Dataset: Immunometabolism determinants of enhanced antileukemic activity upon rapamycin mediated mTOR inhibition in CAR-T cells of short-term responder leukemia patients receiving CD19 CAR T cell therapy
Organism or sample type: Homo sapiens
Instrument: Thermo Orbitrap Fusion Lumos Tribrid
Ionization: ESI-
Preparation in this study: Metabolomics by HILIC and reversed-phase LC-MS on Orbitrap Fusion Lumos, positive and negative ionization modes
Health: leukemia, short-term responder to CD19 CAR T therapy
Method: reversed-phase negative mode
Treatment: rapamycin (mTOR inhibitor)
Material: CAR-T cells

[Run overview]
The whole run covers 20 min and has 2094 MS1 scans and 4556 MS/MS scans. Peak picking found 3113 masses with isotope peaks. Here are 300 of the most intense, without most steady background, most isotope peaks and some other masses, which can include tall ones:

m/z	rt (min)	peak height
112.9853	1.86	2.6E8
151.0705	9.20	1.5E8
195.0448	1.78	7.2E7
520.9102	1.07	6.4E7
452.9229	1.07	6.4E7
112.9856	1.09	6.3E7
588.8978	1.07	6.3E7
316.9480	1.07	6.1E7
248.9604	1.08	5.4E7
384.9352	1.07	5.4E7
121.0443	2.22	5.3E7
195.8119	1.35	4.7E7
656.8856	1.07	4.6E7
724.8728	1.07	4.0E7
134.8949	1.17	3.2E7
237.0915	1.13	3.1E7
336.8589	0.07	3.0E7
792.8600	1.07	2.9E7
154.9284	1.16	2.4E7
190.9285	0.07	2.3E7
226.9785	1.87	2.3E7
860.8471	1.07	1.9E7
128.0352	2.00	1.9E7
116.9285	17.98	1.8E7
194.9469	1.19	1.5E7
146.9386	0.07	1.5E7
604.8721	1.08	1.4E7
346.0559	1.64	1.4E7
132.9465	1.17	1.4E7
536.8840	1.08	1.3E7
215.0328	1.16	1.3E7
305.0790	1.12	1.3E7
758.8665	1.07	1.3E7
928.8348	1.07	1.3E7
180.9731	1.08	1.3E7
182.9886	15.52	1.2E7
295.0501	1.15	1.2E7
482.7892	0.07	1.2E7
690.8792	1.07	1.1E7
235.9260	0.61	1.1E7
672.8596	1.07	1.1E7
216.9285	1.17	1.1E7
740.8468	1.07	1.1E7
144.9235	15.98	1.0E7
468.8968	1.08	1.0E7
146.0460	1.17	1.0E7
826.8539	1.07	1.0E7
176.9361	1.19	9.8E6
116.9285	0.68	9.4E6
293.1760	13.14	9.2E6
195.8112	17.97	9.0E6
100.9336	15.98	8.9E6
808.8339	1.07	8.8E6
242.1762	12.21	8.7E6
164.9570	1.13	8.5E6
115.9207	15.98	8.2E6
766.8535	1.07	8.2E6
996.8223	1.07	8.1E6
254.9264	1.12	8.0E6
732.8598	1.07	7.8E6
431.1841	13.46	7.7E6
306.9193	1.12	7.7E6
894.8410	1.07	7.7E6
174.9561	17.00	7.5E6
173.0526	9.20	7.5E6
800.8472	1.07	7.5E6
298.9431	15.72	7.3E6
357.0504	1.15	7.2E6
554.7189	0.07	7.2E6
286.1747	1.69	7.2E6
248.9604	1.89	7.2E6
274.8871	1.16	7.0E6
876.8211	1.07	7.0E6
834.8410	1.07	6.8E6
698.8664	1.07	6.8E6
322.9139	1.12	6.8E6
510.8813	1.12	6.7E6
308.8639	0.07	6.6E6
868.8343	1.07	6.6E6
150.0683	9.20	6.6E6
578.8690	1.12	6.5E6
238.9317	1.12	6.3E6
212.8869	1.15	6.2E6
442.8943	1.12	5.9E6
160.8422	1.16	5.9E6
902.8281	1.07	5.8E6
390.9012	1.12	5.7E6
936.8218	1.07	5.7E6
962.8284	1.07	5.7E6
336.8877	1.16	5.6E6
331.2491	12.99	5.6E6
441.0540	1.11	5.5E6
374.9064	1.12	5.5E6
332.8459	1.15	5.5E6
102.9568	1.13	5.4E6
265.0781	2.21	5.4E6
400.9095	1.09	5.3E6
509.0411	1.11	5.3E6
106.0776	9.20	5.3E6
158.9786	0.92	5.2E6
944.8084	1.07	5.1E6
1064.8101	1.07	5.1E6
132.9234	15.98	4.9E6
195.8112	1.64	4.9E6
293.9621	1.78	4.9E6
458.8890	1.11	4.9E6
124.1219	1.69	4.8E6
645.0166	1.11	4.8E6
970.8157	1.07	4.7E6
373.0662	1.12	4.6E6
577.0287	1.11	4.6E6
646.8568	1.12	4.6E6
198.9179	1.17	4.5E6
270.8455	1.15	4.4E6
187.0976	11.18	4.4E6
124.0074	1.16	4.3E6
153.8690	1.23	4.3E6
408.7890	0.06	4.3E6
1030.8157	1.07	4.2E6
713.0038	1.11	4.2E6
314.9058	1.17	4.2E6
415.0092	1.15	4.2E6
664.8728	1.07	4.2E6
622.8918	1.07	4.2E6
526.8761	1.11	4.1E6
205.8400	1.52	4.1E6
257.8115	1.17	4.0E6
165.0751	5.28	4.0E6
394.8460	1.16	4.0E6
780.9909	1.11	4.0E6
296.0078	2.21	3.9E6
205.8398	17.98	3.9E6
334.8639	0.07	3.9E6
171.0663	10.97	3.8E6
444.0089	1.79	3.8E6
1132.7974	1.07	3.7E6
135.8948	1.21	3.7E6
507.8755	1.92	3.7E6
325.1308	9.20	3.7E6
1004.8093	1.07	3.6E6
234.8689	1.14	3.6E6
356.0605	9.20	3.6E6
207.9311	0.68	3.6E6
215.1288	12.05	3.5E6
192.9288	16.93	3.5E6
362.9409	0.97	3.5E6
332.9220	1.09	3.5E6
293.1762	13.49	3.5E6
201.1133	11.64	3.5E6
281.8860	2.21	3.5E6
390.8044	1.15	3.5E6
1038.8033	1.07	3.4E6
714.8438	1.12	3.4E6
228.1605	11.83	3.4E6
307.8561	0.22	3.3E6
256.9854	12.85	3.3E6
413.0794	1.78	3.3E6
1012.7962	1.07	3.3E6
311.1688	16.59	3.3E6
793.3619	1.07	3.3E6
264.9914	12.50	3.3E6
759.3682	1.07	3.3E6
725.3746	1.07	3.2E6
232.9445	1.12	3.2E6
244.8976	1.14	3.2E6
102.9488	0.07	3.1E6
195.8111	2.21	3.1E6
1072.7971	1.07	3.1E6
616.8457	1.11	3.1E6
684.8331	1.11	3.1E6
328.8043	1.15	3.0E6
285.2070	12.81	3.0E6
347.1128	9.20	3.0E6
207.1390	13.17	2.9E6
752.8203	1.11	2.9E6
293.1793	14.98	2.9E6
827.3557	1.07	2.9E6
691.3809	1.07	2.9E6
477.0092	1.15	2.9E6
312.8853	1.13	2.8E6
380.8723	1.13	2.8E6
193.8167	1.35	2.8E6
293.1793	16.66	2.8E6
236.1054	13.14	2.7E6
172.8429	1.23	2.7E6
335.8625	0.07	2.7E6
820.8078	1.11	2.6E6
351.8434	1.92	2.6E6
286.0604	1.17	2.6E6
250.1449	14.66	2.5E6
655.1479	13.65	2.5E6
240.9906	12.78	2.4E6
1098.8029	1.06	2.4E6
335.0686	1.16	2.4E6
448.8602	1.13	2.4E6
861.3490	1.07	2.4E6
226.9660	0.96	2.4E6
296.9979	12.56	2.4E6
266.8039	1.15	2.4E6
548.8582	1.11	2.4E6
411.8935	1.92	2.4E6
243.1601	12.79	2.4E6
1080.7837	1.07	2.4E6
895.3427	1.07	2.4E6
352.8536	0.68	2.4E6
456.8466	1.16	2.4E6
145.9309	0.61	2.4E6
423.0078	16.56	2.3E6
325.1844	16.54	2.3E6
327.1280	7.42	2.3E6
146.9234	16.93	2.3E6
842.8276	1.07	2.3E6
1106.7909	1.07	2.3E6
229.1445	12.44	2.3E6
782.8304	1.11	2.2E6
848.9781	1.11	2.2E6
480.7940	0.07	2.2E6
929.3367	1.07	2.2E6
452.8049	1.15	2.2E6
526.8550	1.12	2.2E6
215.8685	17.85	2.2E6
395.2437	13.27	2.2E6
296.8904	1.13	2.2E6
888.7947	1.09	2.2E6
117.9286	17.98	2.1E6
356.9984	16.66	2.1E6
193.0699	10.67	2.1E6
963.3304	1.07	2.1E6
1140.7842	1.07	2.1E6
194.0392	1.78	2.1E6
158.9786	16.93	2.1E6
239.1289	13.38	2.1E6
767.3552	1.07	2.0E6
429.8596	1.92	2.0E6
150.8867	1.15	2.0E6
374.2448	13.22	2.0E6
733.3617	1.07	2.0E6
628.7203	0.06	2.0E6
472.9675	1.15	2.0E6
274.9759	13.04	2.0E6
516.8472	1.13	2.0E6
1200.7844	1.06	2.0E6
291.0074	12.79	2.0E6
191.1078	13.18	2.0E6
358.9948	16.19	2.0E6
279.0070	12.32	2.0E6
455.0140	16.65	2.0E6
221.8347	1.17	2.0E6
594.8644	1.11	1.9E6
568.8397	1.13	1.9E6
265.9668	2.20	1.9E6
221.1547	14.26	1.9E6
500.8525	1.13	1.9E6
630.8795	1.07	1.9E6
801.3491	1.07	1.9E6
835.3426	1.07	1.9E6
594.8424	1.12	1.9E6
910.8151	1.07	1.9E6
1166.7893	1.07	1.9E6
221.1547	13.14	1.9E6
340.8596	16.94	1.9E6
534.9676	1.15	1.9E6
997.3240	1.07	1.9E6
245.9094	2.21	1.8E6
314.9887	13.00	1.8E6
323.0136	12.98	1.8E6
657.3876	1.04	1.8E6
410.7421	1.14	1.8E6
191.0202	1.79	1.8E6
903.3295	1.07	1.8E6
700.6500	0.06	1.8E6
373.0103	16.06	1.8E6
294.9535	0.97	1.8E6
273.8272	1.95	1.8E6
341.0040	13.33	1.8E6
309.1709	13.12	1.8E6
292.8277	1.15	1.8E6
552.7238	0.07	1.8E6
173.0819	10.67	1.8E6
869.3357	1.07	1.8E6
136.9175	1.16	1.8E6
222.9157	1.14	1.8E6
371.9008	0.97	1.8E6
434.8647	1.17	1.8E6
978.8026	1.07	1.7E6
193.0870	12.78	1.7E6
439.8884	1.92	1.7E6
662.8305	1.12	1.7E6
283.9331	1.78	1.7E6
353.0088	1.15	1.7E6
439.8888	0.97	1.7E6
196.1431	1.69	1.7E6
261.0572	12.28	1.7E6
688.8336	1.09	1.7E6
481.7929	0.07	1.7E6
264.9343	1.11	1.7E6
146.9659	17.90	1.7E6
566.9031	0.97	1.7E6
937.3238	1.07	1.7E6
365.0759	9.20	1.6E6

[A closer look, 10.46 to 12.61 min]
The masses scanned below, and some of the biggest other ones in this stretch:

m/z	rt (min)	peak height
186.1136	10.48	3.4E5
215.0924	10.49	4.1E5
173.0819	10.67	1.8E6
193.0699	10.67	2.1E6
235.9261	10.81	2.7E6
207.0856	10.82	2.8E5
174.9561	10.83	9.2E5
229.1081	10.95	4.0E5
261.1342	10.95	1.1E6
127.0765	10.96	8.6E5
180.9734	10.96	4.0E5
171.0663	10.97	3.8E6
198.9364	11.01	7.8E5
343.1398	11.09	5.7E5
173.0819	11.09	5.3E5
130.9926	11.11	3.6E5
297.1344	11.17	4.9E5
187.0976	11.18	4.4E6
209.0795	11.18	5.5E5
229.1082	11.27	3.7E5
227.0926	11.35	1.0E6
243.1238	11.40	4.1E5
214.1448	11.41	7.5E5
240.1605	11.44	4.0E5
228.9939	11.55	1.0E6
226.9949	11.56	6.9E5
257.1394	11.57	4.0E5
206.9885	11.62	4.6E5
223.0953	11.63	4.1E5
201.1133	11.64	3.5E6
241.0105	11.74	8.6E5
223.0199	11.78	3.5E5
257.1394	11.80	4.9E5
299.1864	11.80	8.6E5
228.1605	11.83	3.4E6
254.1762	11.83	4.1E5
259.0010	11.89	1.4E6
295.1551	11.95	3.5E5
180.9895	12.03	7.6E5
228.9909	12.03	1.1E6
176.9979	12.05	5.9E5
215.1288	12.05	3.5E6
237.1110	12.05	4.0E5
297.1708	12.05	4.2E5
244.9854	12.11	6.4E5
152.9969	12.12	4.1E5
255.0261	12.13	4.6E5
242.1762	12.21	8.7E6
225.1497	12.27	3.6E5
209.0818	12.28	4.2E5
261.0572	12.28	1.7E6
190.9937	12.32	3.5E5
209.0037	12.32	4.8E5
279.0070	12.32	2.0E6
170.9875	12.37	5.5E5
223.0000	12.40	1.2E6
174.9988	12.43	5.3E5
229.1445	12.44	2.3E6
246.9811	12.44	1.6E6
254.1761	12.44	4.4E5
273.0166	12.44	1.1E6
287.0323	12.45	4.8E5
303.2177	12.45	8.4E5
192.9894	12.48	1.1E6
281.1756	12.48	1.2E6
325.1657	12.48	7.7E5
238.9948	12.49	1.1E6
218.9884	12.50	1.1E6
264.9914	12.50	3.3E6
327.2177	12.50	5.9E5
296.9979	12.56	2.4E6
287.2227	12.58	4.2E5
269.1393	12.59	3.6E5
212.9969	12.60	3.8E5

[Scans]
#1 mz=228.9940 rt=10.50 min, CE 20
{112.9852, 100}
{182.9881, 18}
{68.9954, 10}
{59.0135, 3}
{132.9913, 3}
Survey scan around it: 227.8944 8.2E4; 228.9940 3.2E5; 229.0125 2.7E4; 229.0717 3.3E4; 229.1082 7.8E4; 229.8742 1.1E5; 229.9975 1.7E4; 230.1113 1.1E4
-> The ion is C4H3F6O4-. (p = 0.99). Class: Organooxygen compounds.
Peak assignments: 68.9954 CF3-; 112.9852 C2F3O2-; 182.9881 C3HF6O2- (loss of CH2O2)

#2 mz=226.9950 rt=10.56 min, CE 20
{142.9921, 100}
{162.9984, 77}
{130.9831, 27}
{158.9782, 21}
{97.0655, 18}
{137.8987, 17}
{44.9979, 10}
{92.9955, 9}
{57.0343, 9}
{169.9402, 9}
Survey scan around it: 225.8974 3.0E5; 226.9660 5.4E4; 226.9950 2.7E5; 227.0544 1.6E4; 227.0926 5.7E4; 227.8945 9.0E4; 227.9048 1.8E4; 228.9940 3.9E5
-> The ion is C5H2F7O2-. (p = 0.99).
Peak assignments: 44.9979 CHO2-; 92.9955 C3F3-; 142.9921 C4F5- (loss of CH2F2O2); 162.9984 C4HF6- (loss of CHFO2)

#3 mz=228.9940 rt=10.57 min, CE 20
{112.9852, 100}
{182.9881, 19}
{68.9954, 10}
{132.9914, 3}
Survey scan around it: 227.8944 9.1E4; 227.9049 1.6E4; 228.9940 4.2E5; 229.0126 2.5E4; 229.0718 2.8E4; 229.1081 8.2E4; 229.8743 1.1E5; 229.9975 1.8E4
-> The ion is C4H3F6O4-. (p = 0.99). Class: Organooxygen compounds.
Peak assignments: 68.9954 CF3-; 112.9852 C2F3O2-; 182.9881 C3HF6O2- (loss of CH2O2)

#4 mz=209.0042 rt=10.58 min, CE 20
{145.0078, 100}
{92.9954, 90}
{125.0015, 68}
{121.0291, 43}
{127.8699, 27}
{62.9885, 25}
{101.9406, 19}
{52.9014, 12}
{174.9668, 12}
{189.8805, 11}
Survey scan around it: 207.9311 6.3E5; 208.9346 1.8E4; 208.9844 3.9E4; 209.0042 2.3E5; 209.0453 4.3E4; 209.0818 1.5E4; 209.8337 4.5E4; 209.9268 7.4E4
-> The ion is C5H3F6O2-. (p = 0.99).
Peak assignments: 62.9885 CFO2-; 92.9954 C3F3-; 125.0015 C4HF4- (loss of CH2F2O2); 145.0078 C4H2F5- (loss of CHFO2)

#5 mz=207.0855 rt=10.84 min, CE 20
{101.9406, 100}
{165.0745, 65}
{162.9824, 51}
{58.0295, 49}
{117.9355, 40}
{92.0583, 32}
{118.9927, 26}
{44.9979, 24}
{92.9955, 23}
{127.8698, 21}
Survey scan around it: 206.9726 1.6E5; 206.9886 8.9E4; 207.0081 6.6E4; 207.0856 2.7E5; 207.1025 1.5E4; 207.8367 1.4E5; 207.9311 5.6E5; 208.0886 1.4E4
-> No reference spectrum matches. No confident formula. Precursor loses C2H2O to 165.0745. The spectrum may be mixed.

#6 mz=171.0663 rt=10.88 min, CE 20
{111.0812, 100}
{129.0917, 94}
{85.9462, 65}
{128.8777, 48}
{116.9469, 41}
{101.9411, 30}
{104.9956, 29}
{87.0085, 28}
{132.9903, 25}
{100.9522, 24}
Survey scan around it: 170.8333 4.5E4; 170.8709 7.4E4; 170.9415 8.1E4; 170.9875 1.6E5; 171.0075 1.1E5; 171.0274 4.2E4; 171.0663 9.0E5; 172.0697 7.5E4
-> The ion is C8H11O4-. Much of the strong signal is not assigned to this ion.

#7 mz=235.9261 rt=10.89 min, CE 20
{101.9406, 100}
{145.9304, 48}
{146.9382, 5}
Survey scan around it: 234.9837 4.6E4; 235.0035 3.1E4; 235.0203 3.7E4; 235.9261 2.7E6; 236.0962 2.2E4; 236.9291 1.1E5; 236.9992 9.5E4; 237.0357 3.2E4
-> Likely inorganic or metal-containing ion. (p = 0.80)

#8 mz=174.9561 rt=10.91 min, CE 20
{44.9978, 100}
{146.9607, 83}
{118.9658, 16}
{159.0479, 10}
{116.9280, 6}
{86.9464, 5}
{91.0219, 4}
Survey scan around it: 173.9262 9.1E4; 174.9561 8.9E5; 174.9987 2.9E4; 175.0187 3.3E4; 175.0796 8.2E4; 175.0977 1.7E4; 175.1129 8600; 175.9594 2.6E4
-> Likely inorganic or metal-containing ion. (p = 0.80)

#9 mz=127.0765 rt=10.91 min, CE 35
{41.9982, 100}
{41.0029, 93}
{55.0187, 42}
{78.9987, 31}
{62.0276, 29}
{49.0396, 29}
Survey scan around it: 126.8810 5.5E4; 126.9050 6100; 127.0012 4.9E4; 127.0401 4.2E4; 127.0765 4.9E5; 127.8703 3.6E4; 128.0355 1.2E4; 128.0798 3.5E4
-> Ion C7H11O2-, likely [M-H]- of C7H12O2; structure open. Much of the strong signal is not assigned to this ion.

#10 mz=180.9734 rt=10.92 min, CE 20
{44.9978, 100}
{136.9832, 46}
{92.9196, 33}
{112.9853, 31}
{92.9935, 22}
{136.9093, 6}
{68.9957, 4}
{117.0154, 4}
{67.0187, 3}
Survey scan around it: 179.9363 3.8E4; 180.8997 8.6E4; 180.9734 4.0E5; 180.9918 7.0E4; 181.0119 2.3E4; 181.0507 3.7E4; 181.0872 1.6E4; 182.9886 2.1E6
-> Likely inorganic or metal-containing ion. (p = 0.80)

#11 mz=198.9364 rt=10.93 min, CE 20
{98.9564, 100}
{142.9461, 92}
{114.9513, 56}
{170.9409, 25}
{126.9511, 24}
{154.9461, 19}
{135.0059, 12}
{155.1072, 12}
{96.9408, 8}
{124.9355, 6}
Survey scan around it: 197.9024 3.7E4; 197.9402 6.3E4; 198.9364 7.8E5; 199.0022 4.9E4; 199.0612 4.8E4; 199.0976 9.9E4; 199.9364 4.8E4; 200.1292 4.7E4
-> Likely inorganic or metal-containing ion. (p = 0.80)

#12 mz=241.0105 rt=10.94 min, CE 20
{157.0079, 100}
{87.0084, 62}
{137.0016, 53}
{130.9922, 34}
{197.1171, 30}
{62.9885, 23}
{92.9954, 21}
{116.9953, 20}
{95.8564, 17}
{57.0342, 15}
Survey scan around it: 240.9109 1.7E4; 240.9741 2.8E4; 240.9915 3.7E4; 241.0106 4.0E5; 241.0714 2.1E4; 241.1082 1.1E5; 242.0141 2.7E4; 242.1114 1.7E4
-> The ion is C6H4F7O2-. Much of the strong signal is not assigned to this ion.

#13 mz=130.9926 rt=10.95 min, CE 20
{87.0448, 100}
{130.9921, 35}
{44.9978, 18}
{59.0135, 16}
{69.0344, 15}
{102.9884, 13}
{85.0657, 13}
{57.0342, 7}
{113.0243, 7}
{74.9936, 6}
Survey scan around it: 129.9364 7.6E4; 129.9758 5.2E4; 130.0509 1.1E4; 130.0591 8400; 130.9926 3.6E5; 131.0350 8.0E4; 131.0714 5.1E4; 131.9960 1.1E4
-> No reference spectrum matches. No confident formula.

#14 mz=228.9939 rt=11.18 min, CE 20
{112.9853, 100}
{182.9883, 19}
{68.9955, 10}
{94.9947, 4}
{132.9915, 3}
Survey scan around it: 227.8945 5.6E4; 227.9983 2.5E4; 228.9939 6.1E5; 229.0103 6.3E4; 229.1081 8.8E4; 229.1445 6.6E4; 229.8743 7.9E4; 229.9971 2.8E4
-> The ion is C4H3F6O4-. (p = 0.99). Class: Organooxygen compounds.
Peak assignments: 68.9955 CF3-; 112.9853 C2F3O2-; 182.9883 C3HF6O2- (loss of CH2O2)

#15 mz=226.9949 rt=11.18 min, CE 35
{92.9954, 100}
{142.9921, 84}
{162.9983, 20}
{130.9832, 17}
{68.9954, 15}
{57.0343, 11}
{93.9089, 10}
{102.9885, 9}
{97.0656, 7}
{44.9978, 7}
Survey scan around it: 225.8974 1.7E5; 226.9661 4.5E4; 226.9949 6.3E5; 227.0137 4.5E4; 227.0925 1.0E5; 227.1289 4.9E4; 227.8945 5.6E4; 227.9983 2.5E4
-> The ion is C5H2F7O2-. (p = 0.99).
Peak assignments: 44.9978 CHO2-; 68.9954 CF3-; 92.9954 C3F3-; 142.9921 C4F5- (loss of CH2F2O2); 162.9983 C4HF6- (loss of CHFO2)

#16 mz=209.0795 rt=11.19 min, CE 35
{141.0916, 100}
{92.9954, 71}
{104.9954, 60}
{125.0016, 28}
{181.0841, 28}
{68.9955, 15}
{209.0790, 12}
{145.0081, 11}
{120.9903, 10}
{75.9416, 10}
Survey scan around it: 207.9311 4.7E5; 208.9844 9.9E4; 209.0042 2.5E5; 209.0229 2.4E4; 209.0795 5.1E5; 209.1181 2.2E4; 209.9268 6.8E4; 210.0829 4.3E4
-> The ion is C9H14NaO4-. Another ion of the same compound would help confirm this. (p = 0.98).
Peak assignments: 68.9955 CH2NaO2-; 92.9954 C3H2NaO2-; 104.9954 C4H2NaO2-; 120.9903 C4H2NaO3- (loss of C5H12O); 141.0916 C8H13O2- (loss of CHNaO2); 181.0841 C8H14NaO3- (loss of CO); 209.0790 C9H14NaO4- precursor

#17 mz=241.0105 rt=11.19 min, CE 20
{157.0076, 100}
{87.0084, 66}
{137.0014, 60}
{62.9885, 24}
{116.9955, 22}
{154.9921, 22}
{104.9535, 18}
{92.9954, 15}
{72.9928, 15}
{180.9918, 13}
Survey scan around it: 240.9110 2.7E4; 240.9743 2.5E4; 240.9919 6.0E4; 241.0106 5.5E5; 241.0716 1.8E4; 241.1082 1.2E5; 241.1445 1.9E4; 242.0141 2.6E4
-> The ion is C6H4F7O2-. (p = 0.99).
Peak assignments: 62.9885 CFO2-; 92.9954 C3F3-; 116.9955 C5F3-; 137.0014 C5HF4-; 154.9921 C5F5-; 157.0076 C5H2F5- (loss of CH2F2O2)

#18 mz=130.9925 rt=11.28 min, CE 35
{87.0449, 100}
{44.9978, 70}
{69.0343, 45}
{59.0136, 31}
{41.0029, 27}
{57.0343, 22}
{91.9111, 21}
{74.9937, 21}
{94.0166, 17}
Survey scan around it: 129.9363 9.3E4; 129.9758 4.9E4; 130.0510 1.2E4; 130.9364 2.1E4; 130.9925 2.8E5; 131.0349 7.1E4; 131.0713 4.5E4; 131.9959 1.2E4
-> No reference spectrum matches. No confident formula.

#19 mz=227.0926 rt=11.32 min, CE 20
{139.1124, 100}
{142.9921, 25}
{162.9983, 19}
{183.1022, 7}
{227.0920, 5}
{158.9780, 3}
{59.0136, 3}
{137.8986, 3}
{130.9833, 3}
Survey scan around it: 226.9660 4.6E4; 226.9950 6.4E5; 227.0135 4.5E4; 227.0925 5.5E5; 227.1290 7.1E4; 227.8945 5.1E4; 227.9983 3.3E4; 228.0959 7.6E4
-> Ion C11H15O5-, likely [M-H]- of C11H16O5; structure open. (p = 0.98).
Peak assignments: 139.1124 C9H15O- (loss of C2O4); 183.1022 C10H15O3- (loss of CO2); 227.0920 C11H15O5- precursor
Possible structures for C11H16O5 [M-H]- (probability): CC1=CC(=O)OC1(O)CCC(C)CC(=O)O (0.07); something else (0.93)

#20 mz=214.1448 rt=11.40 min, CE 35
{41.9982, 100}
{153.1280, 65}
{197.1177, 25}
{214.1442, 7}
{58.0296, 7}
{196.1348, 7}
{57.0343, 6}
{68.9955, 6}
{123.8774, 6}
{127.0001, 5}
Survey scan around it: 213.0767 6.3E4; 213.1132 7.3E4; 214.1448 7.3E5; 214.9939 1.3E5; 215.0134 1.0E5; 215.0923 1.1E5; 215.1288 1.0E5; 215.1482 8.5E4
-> Ion C11H20NO3-, likely [M-H]- of C11H21NO3; structure open. (p = 0.98). Class: Fatty Acyls.
Peak assignments: 41.9982 CNO-; 57.0343 C3H5O-; 58.0296 C2H4NO-; 153.1280 C10H17O- (loss of CH3NO2); 196.1348 C11H18NO2- (loss of H2O); 197.1177 C11H17O3- (loss of NH3); 214.1442 C11H20NO3- precursor
Possible structures for C11H21NO3 [M-H]- (probability): 11-amino-11-oxoundecanoic acid, NC(=O)CCCCCCCCCC(=O)O (in silico) (0.15); N-hydroxy-10-oxoundecanamide, CC(=O)CCCCCCCCC(=O)NO (0.04); something else (0.81)

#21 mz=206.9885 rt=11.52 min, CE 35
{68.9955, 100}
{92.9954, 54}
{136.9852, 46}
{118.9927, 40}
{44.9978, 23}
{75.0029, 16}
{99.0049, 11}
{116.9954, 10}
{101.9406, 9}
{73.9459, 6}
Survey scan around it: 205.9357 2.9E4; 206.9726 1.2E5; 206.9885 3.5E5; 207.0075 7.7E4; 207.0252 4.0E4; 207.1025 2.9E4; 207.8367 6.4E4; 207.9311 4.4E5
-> The ion is C5HF6O2-. (p = 0.96).
Peak assignments: 44.9978 CHO2-; 68.9955 CF3-; 92.9954 C3F3-; 99.0049 C5HF2-; 116.9954 C5F3-; 118.9927 C2F5- (loss of C3HFO2); 136.9852 C4F3O2- (loss of CHF3)

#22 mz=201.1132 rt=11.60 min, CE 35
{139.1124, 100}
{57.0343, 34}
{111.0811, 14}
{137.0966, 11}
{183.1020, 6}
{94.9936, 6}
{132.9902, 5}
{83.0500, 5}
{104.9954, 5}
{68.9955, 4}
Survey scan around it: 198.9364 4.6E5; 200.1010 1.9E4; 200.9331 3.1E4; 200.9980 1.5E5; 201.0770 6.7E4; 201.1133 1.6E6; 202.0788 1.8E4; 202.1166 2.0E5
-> Ion C10H17O4-, likely [M-H]- of C10H18O4; structure open. (p = 0.97). Class: Fatty Acyls.
Peak assignments: 57.0343 C3H5O-; 83.0500 C5H7O-; 111.0811 C7H11O- (loss of C3H6O3); 137.0966 C9H13O- (loss of CH2O2 + H2O); 139.1124 C9H15O- (loss of CH2O3); 183.1020 C10H15O3- (loss of H2O)

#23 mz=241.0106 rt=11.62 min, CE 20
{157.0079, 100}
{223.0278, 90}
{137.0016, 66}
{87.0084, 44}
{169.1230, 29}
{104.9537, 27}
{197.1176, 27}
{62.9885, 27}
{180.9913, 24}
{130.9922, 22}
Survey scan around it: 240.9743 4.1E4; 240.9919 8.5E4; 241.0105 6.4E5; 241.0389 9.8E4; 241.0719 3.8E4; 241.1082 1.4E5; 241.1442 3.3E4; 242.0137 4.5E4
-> The ion is C6H4F7O2-.

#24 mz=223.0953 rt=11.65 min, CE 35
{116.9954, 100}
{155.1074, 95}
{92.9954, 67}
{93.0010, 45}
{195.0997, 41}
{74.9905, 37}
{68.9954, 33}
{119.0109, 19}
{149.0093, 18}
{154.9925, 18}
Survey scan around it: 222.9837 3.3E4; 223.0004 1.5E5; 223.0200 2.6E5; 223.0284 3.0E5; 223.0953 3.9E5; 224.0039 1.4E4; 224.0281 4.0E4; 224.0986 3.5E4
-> Elutes with scan 22, and the two masses fit one molecule, C10H18O4, as [M-H]- there and [M+Na-2H]- here. The ion is then C10H16NaO4-.
Peak assignments: 68.9954 CH2NaO2-; 92.9954 C3H2NaO2-; 119.0109 C5H4NaO2-; 155.1074 C9H15O2- (loss of CHNaO2); 195.0997 C9H16NaO3- (loss of CO)

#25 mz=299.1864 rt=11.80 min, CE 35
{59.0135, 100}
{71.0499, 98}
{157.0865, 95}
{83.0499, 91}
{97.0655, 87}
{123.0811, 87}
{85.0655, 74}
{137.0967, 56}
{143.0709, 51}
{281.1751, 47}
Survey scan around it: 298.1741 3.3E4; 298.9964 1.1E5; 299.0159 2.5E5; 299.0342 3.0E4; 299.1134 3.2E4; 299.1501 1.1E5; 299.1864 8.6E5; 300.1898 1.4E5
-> Ion C16H27O5-, likely [M-H]- of C16H28O5; structure open. (p = 0.79).
Peak assignments: 59.0135 C2H3O2-; 71.0499 C4H7O-; 83.0499 C5H7O-; 85.0655 C5H9O-; 97.0655 C6H9O-; 123.0811 C8H11O-; 137.0967 C9H13O-; 143.0709 C7H11O3-; 157.0865 C8H13O3-; 281.1751 C16H25O4- (loss of H2O)

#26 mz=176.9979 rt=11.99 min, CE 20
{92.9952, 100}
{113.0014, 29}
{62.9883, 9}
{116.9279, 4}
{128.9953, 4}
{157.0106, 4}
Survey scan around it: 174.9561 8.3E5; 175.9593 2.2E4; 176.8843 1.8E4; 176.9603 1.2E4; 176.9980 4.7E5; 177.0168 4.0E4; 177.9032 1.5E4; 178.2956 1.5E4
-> The ion is C4H2F5O2-. (p = 0.99).
Peak assignments: 62.9883 CFO2-; 92.9952 C3F3- (loss of CH2F2O2); 113.0014 C3HF4- (loss of CHFO2)

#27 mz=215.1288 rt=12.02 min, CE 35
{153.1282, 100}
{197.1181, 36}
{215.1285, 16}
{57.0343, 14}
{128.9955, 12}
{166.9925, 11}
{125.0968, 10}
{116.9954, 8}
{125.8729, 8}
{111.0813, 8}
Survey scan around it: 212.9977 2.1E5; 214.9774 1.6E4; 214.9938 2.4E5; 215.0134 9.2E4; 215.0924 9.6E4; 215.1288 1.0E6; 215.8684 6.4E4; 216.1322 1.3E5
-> [M-H]- of C11H20O4. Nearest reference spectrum Undecanedioic acid, O=C(O)CCCCCCCCCC(=O)O; the fit is partial, so an isomer is as likely. Belongs to Fatty Acyls.
Peak assignments: 57.0343 C3H5O-; 125.0968 C8H13O- (loss of C3H6O3); 153.1282 C10H17O- (loss of CH2O3); 197.1181 C11H17O3- (loss of H2O); 215.1285 C11H19O4- precursor

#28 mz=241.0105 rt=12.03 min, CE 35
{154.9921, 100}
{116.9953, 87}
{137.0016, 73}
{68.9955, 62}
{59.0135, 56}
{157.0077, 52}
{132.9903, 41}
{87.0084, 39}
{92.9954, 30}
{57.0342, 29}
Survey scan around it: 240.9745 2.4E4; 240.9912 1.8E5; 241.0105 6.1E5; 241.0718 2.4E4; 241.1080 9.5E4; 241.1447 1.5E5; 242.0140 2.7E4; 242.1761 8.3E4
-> The ion is C6H4F7O2-. (p = 1.00).
Peak assignments: 59.0135 C2H3O2-; 68.9955 CF3-; 92.9954 C3F3-; 116.9953 C5F3-; 137.0016 C5HF4-; 154.9921 C5F5-; 157.0077 C5H2F5- (loss of CH2F2O2)

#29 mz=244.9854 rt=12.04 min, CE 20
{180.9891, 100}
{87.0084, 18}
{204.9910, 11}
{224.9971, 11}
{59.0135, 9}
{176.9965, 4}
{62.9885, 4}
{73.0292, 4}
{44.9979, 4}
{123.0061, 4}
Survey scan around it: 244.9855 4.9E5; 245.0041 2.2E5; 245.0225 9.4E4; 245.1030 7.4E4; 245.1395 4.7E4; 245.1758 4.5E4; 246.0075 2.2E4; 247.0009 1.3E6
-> The ion is C5H3F5NaO4-. Another ion of the same compound would help confirm this. (p = 0.97).
Peak assignments: 59.0135 C2H3O2-; 62.9885 CFO2-; 87.0084 C3H3O3-; 180.9891 C4H2F4NaO2- (loss of CHFO2)

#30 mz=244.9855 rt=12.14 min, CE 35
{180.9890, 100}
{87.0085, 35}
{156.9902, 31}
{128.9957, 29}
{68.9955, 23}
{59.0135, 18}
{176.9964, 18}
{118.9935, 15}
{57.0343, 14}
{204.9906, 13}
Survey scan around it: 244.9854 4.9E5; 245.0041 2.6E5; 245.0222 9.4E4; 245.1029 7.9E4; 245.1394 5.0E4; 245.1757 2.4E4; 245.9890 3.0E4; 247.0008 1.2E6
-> The ion is C5H3F5NaO4-. Another ion of the same compound would help confirm this. (p = 0.97).
Peak assignments: 59.0135 C2H3O2-; 87.0085 C3H3O3-; 128.9957 C3H3FNaO3-; 180.9890 C4H2F4NaO2- (loss of CHFO2)

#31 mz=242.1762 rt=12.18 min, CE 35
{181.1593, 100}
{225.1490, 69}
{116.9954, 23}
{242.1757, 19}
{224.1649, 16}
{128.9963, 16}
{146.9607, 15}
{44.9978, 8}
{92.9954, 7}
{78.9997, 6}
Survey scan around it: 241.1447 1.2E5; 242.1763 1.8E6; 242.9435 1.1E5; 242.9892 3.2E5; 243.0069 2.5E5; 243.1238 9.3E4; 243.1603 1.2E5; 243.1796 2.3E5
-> Ion C13H24NO3-, likely [M-H]- of C13H25NO3; structure open. (p = 0.99). Class: Fatty Acyls.
Peak assignments: 44.9978 CHO2-; 181.1593 C12H21O- (loss of CH3NO2); 224.1649 C13H22NO2- (loss of H2O); 225.1490 C13H21O3- (loss of NH3); 242.1757 C13H24NO3- precursor
Possible structures for C13H25NO3 [M-H]- (probability): 13-amino-13-oxotridecanoic acid, NC(=O)CCCCCCCCCCCC(=O)O (in silico) (0.16); something else (0.84)

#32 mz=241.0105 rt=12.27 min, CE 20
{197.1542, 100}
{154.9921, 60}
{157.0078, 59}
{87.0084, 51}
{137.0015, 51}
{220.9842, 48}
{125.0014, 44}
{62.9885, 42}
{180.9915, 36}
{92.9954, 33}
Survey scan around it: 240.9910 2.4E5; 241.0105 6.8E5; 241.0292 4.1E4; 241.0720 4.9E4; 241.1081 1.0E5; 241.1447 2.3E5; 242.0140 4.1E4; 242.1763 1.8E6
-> The ion is C6H4F7O2-. The spectrum may be mixed.

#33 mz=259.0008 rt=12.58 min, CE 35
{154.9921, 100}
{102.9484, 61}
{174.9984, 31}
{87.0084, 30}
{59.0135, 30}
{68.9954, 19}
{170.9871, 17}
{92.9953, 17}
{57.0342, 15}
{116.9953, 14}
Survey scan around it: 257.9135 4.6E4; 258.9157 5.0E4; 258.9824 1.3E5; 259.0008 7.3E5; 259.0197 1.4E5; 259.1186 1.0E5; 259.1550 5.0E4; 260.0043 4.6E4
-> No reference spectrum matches. No confident formula.

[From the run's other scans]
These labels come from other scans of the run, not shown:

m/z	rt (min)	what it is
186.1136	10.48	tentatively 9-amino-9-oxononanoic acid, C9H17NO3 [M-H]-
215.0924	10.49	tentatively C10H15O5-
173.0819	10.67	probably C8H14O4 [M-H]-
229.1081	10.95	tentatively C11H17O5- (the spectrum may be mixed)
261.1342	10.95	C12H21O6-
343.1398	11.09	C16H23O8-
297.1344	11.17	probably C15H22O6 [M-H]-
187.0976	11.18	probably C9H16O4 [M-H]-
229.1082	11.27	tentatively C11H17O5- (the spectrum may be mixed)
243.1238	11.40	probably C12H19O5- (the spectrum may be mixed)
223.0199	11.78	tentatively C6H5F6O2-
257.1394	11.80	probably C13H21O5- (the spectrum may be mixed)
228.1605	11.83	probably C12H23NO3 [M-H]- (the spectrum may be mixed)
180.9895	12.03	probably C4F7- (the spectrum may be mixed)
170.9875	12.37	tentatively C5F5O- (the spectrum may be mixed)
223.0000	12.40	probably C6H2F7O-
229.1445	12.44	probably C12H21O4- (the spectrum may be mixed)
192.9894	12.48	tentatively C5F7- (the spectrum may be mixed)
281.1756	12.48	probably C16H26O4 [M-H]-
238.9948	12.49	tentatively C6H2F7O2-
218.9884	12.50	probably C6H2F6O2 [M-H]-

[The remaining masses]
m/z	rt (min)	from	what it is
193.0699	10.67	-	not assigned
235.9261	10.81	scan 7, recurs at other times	probably an inorganic or metal-containing ion (perhaps background, or a peak's tail)
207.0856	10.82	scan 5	not assigned
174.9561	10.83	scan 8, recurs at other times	probably an inorganic or metal-containing ion (perhaps background, or a peak's tail)
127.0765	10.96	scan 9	probably C7H12O2 [M-H]- (the spectrum may be mixed)
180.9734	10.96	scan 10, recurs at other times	probably an inorganic or metal-containing ion (perhaps background, or a peak's tail)
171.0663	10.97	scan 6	probably C8H11O4- (the spectrum may be mixed)
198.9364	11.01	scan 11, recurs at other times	probably an inorganic or metal-containing ion (perhaps background, or a peak's tail)
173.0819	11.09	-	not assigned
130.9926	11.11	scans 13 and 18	not assigned
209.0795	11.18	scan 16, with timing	probably [M+Na-2H]- of the molecule that gives 187.0976 (C9H16O4)
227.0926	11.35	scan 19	probably C11H16O5 [M-H]-
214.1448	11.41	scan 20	probably C11H21NO3 [M-H]-
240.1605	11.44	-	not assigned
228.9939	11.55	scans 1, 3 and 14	C4H3F6O4-
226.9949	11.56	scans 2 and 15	C5H2F7O2-
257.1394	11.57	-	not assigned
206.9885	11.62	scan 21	C5HF6O2-
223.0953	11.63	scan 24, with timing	probably [M+Na-2H]- of the molecule that gives 201.1133 (C10H18O4)
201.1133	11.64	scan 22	probably C10H18O4 [M-H]-
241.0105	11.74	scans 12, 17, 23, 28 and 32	probably C6H4F7O2- (the spectrum may be mixed)
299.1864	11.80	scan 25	probably C16H28O5 [M-H]-
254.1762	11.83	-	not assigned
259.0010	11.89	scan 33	not assigned
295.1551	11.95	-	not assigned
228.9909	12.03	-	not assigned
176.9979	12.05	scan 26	C4H2F5O2-
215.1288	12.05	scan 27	tentatively Undecanedioic acid or an isomer, C11H20O4 [M-H]-
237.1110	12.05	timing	probably [M+Na-2H]- of the molecule that gives 215.1288 (tentatively Undecanedioic acid or an isomer)
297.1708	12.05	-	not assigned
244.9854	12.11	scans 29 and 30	probably C5H3F5NaO4-
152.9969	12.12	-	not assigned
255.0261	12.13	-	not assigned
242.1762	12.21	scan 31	probably C13H25NO3 [M-H]-
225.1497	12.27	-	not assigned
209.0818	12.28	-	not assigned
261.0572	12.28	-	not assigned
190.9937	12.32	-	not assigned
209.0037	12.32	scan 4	C5H3F6O2-
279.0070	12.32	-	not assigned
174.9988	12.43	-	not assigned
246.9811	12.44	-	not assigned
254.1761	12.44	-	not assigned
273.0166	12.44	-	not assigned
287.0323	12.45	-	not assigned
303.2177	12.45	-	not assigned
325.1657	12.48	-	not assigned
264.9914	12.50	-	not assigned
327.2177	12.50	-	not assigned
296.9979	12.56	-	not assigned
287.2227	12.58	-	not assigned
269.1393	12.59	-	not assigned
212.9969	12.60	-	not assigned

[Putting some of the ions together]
- At 11.18 min, 2 masses probably come from one molecule, C9H16O4: 187.0976 [M-H]- and 209.0795 [M+Na-2H]-.
- At 11.64 min, 2 masses probably come from one molecule, C10H18O4: 201.1133 [M-H]- and 223.0953 [M+Na-2H]-.
- At 12.05 min, 2 masses probably come from one molecule, tentatively Undecanedioic acid or an isomer (C11H20O4): 215.1288 [M-H]- and 237.1110 [M+Na-2H]-.